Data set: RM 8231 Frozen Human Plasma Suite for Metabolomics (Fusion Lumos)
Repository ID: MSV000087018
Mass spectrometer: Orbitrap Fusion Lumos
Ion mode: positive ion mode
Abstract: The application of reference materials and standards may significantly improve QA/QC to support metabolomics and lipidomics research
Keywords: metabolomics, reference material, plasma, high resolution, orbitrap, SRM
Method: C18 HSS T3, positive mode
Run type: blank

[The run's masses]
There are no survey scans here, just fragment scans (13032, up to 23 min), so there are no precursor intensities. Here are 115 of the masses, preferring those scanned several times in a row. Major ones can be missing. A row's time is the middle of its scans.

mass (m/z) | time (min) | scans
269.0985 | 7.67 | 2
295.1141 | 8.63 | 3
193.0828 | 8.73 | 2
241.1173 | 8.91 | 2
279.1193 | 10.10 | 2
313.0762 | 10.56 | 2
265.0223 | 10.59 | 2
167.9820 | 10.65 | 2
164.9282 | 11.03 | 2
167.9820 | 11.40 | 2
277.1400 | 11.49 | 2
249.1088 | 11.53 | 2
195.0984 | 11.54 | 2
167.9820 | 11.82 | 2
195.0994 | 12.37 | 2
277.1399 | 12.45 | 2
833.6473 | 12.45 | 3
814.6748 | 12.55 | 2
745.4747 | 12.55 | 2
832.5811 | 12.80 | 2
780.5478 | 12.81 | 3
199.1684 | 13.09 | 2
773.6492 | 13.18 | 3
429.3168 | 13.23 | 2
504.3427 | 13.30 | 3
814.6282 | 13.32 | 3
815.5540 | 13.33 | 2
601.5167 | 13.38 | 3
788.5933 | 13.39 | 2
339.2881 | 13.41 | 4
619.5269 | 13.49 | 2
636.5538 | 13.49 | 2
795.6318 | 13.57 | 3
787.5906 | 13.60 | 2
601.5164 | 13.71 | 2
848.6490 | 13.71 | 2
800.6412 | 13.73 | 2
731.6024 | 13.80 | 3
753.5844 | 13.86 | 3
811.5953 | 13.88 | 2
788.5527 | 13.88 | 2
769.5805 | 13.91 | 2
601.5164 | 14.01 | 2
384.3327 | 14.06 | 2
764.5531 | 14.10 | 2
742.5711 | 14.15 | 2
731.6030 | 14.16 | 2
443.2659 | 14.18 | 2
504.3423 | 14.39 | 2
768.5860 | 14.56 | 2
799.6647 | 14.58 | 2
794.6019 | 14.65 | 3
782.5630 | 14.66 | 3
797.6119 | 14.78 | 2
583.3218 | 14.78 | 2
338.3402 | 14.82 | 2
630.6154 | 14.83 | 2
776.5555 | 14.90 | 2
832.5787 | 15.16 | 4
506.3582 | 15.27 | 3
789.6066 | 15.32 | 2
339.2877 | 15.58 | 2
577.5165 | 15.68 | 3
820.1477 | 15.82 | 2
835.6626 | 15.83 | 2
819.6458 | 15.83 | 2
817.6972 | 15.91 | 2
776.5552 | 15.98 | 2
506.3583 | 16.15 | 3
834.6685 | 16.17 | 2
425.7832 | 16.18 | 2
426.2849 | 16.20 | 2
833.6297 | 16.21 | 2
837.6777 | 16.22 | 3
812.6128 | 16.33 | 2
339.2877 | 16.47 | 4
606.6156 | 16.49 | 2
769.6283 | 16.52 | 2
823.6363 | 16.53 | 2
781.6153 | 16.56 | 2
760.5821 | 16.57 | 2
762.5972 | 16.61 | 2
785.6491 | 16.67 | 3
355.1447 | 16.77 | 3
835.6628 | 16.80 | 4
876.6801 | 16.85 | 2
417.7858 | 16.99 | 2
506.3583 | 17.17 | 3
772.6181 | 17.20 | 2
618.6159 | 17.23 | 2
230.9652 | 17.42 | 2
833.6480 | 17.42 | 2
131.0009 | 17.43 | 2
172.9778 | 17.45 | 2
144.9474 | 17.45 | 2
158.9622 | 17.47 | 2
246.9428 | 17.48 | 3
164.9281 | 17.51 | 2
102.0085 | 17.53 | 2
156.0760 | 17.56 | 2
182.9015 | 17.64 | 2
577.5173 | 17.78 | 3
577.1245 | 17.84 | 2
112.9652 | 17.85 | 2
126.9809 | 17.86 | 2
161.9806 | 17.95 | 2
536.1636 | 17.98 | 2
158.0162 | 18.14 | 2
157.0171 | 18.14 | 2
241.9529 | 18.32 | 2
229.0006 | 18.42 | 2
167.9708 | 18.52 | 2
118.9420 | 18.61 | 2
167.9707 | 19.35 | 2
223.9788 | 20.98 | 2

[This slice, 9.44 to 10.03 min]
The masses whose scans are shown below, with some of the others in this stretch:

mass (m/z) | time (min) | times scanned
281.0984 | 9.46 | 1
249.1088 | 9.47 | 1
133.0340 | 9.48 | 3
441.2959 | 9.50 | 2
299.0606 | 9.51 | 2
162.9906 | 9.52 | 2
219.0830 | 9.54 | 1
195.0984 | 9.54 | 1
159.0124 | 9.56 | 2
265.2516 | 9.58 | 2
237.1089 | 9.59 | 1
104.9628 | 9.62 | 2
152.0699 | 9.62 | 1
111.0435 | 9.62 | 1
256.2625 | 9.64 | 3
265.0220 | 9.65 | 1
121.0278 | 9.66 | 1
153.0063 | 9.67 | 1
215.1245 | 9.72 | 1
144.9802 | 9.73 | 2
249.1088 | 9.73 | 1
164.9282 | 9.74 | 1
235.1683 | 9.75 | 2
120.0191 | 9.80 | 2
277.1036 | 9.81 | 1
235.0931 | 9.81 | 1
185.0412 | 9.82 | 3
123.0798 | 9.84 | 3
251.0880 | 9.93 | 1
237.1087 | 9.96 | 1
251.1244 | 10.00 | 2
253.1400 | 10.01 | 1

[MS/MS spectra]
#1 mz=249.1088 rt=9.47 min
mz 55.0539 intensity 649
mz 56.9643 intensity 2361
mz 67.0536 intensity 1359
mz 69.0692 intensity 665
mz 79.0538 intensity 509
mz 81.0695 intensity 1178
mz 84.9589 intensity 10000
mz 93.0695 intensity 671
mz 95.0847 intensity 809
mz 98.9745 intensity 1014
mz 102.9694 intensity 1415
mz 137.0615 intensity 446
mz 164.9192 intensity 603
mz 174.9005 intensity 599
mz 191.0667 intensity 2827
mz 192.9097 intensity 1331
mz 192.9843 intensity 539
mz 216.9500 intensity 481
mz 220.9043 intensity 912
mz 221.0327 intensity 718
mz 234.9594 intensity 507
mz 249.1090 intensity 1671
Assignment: Likely formula C12H18O4 ([M+Na]+, ion C12H18NaO4+). Some main peaks are unassigned, so the spectrum may be mixed.

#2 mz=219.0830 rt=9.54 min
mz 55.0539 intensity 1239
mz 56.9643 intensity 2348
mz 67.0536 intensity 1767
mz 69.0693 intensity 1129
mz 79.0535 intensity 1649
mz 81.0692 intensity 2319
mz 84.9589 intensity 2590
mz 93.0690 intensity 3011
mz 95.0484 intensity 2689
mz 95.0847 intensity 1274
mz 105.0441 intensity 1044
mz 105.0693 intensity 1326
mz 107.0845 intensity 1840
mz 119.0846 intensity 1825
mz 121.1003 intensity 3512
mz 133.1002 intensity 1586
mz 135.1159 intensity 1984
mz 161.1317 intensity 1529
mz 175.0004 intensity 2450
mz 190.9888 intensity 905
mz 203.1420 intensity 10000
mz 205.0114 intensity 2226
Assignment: Small ions: 133.1002 C10H13+, 121.1003 C9H13+, 119.0846 C9H11+, 107.0845 C8H11+, 105.0693 C8H9+, 105.0441 C6H5N2+, 95.0847 C7H11+, 95.0484 C6H7O+, 93.0690 C7H9+, 81.0692 C6H9+, 79.0535 C6H7+, 69.0693 C5H9+, 67.0536 C5H7+, 55.0539 C4H7+. No confident formula. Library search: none.

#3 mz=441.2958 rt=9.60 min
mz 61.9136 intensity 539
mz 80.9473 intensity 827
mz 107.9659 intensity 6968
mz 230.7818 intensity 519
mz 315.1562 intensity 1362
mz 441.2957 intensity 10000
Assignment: Tentative composition C26H42NaO4+.

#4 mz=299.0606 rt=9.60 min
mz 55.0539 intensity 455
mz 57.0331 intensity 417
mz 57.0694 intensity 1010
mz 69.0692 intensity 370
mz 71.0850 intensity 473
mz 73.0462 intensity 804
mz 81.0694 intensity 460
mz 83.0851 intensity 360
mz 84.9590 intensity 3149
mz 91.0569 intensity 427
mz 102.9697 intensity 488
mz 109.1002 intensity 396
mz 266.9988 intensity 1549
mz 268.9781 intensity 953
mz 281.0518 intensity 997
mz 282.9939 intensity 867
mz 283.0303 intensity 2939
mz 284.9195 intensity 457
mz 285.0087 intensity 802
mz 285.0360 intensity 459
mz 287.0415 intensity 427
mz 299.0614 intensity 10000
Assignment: Small ions: 83.0851 C6H11+, 81.0694 C6H9+, 71.0850 C5H11+, 69.0692 C5H9+, 57.0694 C4H9+, 57.0331 C3H5O+, 55.0539 C4H7+. No confident formula. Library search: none.

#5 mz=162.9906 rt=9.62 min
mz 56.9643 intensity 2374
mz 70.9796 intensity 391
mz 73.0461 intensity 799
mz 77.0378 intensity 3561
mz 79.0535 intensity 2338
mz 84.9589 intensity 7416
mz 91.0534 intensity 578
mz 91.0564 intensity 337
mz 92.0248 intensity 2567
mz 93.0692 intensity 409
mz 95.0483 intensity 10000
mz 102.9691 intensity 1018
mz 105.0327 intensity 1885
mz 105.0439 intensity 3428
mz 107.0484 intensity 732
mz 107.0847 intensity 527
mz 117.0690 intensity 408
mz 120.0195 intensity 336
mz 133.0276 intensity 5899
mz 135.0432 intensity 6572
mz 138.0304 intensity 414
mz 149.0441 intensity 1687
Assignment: Likely calcium adduct ion: CaC3H7O5+.

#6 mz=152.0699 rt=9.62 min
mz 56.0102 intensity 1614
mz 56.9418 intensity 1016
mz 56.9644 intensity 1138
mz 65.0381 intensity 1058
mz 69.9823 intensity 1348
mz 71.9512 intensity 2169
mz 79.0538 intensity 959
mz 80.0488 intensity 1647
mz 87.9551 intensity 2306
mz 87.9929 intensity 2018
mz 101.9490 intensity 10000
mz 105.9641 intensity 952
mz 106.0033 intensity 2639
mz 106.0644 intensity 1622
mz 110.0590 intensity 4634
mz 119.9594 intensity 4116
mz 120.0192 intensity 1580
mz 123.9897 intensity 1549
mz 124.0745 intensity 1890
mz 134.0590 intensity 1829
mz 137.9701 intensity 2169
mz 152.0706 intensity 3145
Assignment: Composition C8H10NO2+; not identified further.

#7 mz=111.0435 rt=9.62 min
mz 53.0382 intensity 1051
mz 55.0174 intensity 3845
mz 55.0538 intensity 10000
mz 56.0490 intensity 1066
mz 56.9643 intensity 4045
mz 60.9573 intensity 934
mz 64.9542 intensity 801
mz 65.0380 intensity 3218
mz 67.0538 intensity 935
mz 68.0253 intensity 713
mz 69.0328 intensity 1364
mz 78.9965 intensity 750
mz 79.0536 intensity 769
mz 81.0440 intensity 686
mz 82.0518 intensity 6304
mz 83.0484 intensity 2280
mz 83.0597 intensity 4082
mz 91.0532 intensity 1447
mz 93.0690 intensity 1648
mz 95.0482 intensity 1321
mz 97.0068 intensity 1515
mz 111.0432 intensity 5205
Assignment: Likely formula C6H6O2 ([M+H]+, ion C6H7O2+).
Peak assignments: m/z 111.0432 C6H7O2+ (precursor); m/z 83.0484 C5H7O+; m/z 69.0328 C4H5O+; m/z 67.0538 C5H7+; m/z 65.0380 C5H5+; m/z 55.0538 C4H7+; m/z 55.0174 C3H3O+; m/z 53.0382 C4H5+
Ranked candidates for C6H6O2 [M+H]+: Hydroquinone, Oc1ccc(O)cc1, p=5%; Resorcinol, Oc1cccc(O)c1, p=4%; Catechol, Oc1ccccc1O, p=4%; not listed, p=87%

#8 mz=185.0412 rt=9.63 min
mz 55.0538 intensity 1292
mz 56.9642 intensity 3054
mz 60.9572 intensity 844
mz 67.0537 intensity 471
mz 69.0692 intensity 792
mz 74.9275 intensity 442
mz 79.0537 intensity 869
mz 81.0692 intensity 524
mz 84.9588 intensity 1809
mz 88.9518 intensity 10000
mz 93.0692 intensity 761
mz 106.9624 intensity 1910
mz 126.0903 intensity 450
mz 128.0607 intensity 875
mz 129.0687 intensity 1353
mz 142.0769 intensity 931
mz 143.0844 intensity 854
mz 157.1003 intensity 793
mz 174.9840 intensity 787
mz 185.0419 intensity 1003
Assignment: Tentative composition C6H10NaO5+. This spectrum alone may not be enough to confirm it. Some main peaks are unassigned, so the spectrum may be mixed.

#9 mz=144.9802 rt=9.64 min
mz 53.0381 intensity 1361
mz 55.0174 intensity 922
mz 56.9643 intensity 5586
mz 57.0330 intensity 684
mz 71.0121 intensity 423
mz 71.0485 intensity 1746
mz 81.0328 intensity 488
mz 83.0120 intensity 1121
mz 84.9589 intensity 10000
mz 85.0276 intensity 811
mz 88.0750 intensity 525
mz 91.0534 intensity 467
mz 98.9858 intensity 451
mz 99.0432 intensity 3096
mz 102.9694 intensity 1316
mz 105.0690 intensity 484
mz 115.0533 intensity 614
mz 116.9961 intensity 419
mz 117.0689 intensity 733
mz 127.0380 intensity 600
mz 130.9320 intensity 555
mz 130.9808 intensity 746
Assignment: Losses from the precursor: C2H2O to 102.9694, C2H4O2 to 84.9589. Small ions: 83.0120 C4H3O2+. No confident formula. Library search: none.

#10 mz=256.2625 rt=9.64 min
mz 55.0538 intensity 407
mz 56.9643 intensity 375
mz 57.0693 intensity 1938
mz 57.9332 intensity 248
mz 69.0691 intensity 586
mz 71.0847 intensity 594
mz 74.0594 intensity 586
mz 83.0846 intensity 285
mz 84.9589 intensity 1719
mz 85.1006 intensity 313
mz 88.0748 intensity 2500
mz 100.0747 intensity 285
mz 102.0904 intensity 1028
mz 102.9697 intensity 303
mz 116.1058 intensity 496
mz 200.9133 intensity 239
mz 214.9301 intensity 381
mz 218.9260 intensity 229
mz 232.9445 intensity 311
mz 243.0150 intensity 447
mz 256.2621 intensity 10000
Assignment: Likely Palmitamide, CCCCCCCCCCCCCCCC(N)=O or a close isomer (C16H33NO, [M+H]+). Likely class: Fatty Acyls.
Peak assignments: m/z 256.2621 C16H34NO+ (precursor); m/z 116.1058 C6H14NO+; m/z 102.0904 C5H12NO+; m/z 100.0747 C5H10NO+; m/z 88.0748 C4H10NO+; m/z 85.1006 C6H13+; m/z 83.0846 C6H11+; m/z 74.0594 C3H8NO+; m/z 71.0847 C5H11+; m/z 69.0691 C5H9+; m/z 57.0693 C4H9+; m/z 55.0538 C4H7+
Ranked candidates for C16H33NO [M+H]+: Palmitamide, CCCCCCCCCCCCCCCC(N)=O, p=44%; not listed, p=56%

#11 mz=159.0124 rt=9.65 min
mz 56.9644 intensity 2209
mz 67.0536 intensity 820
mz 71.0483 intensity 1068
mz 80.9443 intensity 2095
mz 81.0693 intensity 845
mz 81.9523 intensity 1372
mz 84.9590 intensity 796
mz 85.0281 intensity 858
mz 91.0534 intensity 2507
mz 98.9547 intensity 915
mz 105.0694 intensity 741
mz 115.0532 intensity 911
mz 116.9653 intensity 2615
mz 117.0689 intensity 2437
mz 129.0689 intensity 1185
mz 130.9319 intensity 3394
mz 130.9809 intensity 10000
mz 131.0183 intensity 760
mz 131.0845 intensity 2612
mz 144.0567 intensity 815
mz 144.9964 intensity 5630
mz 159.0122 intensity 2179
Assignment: Losses from the precursor: C2H4 to 130.9809, C3H6 to 116.9653. Small ions: 85.0281 C4H5O2+. No confident formula. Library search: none.

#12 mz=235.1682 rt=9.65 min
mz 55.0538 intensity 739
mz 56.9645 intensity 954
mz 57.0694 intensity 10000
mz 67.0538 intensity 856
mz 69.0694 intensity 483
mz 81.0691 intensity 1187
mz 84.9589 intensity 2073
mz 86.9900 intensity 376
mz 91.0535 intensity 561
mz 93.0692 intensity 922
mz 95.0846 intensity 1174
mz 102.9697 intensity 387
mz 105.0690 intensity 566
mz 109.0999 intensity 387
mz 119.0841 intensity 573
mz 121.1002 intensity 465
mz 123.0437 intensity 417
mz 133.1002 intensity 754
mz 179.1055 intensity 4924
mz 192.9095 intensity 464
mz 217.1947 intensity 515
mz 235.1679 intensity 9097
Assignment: [M+H]+ of C15H22O2; a weak lead is 3,5-Ditert-butyl-4-hydroxybenzaldehyde, CC(C)(C)c1cc(C=O)cc(C(C)(C)C)c1O or something close to it.
Peak assignments: m/z 235.1679 C15H23O2+ (precursor); m/z 179.1055 C11H15O2+; m/z 133.1002 C10H13+; m/z 123.0437 C7H7O2+; m/z 121.1002 C9H13+; m/z 119.0841 C9H11+; m/z 105.0690 C8H9+; m/z 95.0846 C7H11+; m/z 93.0692 C7H9+; m/z 91.0535 C7H7+; m/z 81.0691 C6H9+; m/z 69.0694 C5H9+; m/z 67.0538 C5H7+; m/z 57.0694 C4H9+; m/z 55.0538 C4H7+
Ranked candidates for C15H22O2 [M+H]+: 3,5-Ditert-butyl-4-hydroxybenzaldehyde, CC(C)(C)c1cc(C=O)cc(C(C)(C)C)c1O, p=36%; 3,5-Di-tert-butylsalicylaldehyde, CC(C)(C)c1cc(C=O)c(O)c(C(C)(C)C)c1, p=12%; not listed, p=52%

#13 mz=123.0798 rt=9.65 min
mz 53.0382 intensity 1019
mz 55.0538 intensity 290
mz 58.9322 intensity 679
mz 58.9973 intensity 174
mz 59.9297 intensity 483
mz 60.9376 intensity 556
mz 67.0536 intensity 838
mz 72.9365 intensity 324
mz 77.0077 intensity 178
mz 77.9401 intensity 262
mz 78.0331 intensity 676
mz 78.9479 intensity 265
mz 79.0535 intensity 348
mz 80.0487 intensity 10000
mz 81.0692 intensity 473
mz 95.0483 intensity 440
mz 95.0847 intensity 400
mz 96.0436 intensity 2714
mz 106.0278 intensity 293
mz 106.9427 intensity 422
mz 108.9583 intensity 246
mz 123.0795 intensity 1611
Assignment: Tentative composition C8H11O+. This ion alone may not settle the call.

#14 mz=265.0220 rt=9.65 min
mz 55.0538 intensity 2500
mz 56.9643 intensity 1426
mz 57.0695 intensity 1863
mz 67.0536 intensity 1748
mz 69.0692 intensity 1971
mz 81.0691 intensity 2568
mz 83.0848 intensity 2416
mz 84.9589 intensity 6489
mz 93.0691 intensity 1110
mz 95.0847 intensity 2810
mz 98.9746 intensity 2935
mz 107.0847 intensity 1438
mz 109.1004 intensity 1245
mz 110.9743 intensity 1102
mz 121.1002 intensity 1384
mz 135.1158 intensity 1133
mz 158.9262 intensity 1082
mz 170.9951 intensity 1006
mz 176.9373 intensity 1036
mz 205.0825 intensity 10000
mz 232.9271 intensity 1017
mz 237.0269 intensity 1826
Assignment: Likely calcium adduct ion: CaC7H13O8+. This scan alone may not settle the call.

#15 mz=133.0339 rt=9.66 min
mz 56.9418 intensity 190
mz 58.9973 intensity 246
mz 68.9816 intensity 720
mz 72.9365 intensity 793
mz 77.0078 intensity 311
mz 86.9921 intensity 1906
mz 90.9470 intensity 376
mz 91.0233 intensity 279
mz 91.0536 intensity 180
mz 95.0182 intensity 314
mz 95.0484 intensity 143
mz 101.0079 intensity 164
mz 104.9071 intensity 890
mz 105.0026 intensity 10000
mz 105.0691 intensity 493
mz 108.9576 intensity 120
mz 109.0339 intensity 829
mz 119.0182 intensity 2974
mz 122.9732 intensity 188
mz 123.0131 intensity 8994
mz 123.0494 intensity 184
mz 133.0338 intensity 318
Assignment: Likely magnesium adduct ion: MgC3H9O4+.

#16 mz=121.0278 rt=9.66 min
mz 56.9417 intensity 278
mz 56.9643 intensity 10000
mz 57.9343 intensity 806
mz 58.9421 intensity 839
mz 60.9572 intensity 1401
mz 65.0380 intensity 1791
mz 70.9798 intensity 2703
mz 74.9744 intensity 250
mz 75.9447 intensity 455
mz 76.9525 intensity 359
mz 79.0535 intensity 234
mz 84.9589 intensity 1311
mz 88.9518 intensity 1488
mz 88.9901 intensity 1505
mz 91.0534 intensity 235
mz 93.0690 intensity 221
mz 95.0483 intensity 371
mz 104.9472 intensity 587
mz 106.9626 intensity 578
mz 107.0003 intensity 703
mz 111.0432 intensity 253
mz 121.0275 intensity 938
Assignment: Likely calcium adduct ion: CaCH9N2O2+.

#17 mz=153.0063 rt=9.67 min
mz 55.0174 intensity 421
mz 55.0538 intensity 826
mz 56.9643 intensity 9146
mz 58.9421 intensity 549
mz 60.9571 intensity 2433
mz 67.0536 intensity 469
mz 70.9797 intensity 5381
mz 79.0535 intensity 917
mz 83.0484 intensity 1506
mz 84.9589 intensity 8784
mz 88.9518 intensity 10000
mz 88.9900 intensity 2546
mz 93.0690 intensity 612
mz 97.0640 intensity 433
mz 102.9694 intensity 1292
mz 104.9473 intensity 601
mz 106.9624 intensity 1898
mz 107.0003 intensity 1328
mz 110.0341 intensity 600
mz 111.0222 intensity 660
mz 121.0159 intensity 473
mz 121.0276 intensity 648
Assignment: Losses from the precursor: CH2O2 to 107.0003, CH2O2 + H2O to 88.9900. No confident formula. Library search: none.

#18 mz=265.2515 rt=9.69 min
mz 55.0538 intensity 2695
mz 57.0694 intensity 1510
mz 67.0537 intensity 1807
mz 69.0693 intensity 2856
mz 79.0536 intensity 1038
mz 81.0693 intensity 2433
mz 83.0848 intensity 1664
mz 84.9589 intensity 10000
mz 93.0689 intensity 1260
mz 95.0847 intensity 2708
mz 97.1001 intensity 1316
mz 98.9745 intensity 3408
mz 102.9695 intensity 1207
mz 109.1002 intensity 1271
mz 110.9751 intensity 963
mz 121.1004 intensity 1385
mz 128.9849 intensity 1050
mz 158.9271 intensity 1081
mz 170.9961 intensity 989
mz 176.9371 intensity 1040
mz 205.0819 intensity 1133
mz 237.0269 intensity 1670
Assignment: Composition C18H33O+; not identified further.
Peak assignments: m/z 121.1004 C9H13+; m/z 109.1002 C8H13+; m/z 97.1001 C7H13+; m/z 95.0847 C7H11+; m/z 93.0689 C7H9+; m/z 83.0848 C6H11+; m/z 81.0693 C6H9+; m/z 79.0536 C6H7+; m/z 69.0693 C5H9+; m/z 67.0537 C5H7+; m/z 57.0694 C4H9+; m/z 55.0538 C4H7+

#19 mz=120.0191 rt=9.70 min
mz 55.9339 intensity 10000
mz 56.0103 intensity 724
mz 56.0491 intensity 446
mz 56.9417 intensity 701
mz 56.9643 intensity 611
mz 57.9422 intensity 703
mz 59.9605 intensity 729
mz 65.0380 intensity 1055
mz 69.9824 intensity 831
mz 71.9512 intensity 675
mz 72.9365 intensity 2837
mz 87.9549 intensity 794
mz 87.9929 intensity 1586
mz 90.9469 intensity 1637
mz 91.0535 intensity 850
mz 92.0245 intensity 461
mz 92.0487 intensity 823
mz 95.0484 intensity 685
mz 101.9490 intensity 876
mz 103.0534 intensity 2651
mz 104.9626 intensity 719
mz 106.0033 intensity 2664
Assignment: Losses from the precursor: CH4O to 87.9929. Small ions: 65.0380 C5H5+. No confident formula. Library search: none.

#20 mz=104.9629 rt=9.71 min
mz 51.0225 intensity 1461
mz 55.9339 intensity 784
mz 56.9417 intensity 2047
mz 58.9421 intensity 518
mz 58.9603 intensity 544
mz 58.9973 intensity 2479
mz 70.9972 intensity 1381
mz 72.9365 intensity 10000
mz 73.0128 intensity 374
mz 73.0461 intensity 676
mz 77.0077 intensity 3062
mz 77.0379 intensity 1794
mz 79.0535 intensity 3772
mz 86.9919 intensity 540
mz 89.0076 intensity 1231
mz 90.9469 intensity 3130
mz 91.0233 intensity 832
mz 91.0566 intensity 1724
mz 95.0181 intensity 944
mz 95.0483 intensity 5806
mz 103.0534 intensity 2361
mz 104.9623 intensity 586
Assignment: Losses from the precursor: CH4O to 72.9365. No confident formula. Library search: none.

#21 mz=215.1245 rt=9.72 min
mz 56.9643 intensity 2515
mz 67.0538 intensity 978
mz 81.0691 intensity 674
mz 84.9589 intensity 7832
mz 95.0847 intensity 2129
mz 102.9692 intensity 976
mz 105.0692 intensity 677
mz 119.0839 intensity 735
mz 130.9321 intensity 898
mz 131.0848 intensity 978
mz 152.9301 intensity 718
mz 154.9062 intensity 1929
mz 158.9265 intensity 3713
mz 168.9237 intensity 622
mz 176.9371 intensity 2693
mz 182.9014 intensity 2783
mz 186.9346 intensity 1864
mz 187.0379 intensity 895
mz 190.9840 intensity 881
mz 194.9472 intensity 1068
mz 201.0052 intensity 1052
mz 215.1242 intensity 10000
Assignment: No confident formula. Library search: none.

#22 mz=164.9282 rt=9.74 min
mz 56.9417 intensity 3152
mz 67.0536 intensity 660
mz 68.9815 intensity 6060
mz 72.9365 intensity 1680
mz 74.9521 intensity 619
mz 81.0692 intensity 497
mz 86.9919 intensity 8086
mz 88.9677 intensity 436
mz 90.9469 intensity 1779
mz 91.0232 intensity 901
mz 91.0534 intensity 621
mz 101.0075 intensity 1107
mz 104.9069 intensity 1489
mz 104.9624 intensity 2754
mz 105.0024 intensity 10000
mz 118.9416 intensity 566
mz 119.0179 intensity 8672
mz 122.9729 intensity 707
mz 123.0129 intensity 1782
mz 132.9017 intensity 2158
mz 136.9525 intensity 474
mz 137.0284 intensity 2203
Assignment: Losses from the precursor: CH4O to 132.9017, C2H4O2 to 104.9069. No confident formula. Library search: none.

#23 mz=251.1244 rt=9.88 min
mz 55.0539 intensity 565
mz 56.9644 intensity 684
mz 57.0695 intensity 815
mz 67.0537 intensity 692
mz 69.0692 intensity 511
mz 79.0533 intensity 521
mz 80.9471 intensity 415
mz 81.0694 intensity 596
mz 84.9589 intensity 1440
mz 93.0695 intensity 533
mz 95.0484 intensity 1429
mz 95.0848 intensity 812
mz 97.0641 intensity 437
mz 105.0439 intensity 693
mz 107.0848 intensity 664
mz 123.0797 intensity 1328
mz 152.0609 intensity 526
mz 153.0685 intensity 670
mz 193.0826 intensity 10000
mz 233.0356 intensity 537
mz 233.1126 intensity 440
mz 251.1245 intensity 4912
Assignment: Likely formula C12H20O4 ([M+Na]+, ion C12H20NaO4+).
Peak assignments: m/z 251.1245 C12H20NaO4+ (precursor); m/z 233.1126 C12H18NaO3+; m/z 193.0826 C9H14NaO3+; m/z 123.0797 C8H11O+; m/z 107.0848 C8H11+; m/z 97.0641 C6H9O+; m/z 95.0848 C7H11+; m/z 95.0484 C6H7O+; m/z 93.0695 C7H9+; m/z 81.0694 C6H9+; m/z 79.0533 C6H7+; m/z 69.0692 C5H9+; m/z 67.0537 C5H7+; m/z 57.0695 C4H9+; m/z 55.0539 C4H7+

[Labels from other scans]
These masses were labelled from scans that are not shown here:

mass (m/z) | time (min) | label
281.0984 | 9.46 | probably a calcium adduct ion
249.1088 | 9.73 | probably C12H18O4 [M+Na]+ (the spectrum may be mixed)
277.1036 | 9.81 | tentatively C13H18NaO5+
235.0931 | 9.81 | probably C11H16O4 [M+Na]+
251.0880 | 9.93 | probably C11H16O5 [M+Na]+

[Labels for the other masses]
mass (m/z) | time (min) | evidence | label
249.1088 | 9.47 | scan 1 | probably C12H18O4 [M+Na]+ (the spectrum may be mixed)
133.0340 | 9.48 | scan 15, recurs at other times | probably a magnesium adduct ion (perhaps background, or a peak's tail)
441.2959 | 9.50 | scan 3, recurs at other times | tentatively C26H42NaO4+ (perhaps background, or a peak's tail)
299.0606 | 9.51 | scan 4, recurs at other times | unknown (perhaps background, or a peak's tail)
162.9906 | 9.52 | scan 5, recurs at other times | probably a calcium adduct ion (perhaps background, or a peak's tail)
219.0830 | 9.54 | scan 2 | unknown
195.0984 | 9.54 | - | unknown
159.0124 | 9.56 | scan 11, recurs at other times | unknown (perhaps background, or a peak's tail)
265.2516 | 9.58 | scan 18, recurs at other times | C18H33O+ (perhaps background, or a peak's tail)
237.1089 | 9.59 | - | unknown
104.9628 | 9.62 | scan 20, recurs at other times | unknown (perhaps background, or a peak's tail)
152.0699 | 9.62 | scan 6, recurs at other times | probably C8H10NO2+ (perhaps background, or a peak's tail)
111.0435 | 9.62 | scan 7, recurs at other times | probably C6H6O2 [M+H]+ (perhaps background, or a peak's tail)
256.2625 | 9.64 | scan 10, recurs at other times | likely Palmitamide or an isomer, C16H33NO [M+H]+, usually a lab contaminant (perhaps background, or a peak's tail)
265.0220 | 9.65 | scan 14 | probably a calcium adduct ion
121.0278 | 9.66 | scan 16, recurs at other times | probably a calcium adduct ion (perhaps background, or a peak's tail)
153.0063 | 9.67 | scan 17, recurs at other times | unknown (perhaps background, or a peak's tail)
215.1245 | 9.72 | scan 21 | unknown
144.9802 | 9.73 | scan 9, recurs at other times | unknown (perhaps background, or a peak's tail)
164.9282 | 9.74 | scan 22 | unknown
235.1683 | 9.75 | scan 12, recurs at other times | tentatively 3,5-Ditert-butyl-4-hydroxybenzaldehyde or an isomer, C15H22O2 [M+H]+, usually a lab contaminant (perhaps background, or a peak's tail)
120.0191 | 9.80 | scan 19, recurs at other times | unknown (perhaps background, or a peak's tail)
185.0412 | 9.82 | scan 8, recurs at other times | tentatively C6H10NaO5+ (the spectrum may be mixed) (perhaps background, or a peak's tail)
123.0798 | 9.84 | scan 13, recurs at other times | tentatively C8H11O+ (perhaps background, or a peak's tail)
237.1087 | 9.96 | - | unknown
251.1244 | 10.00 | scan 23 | probably C12H20O4 [M+Na]+
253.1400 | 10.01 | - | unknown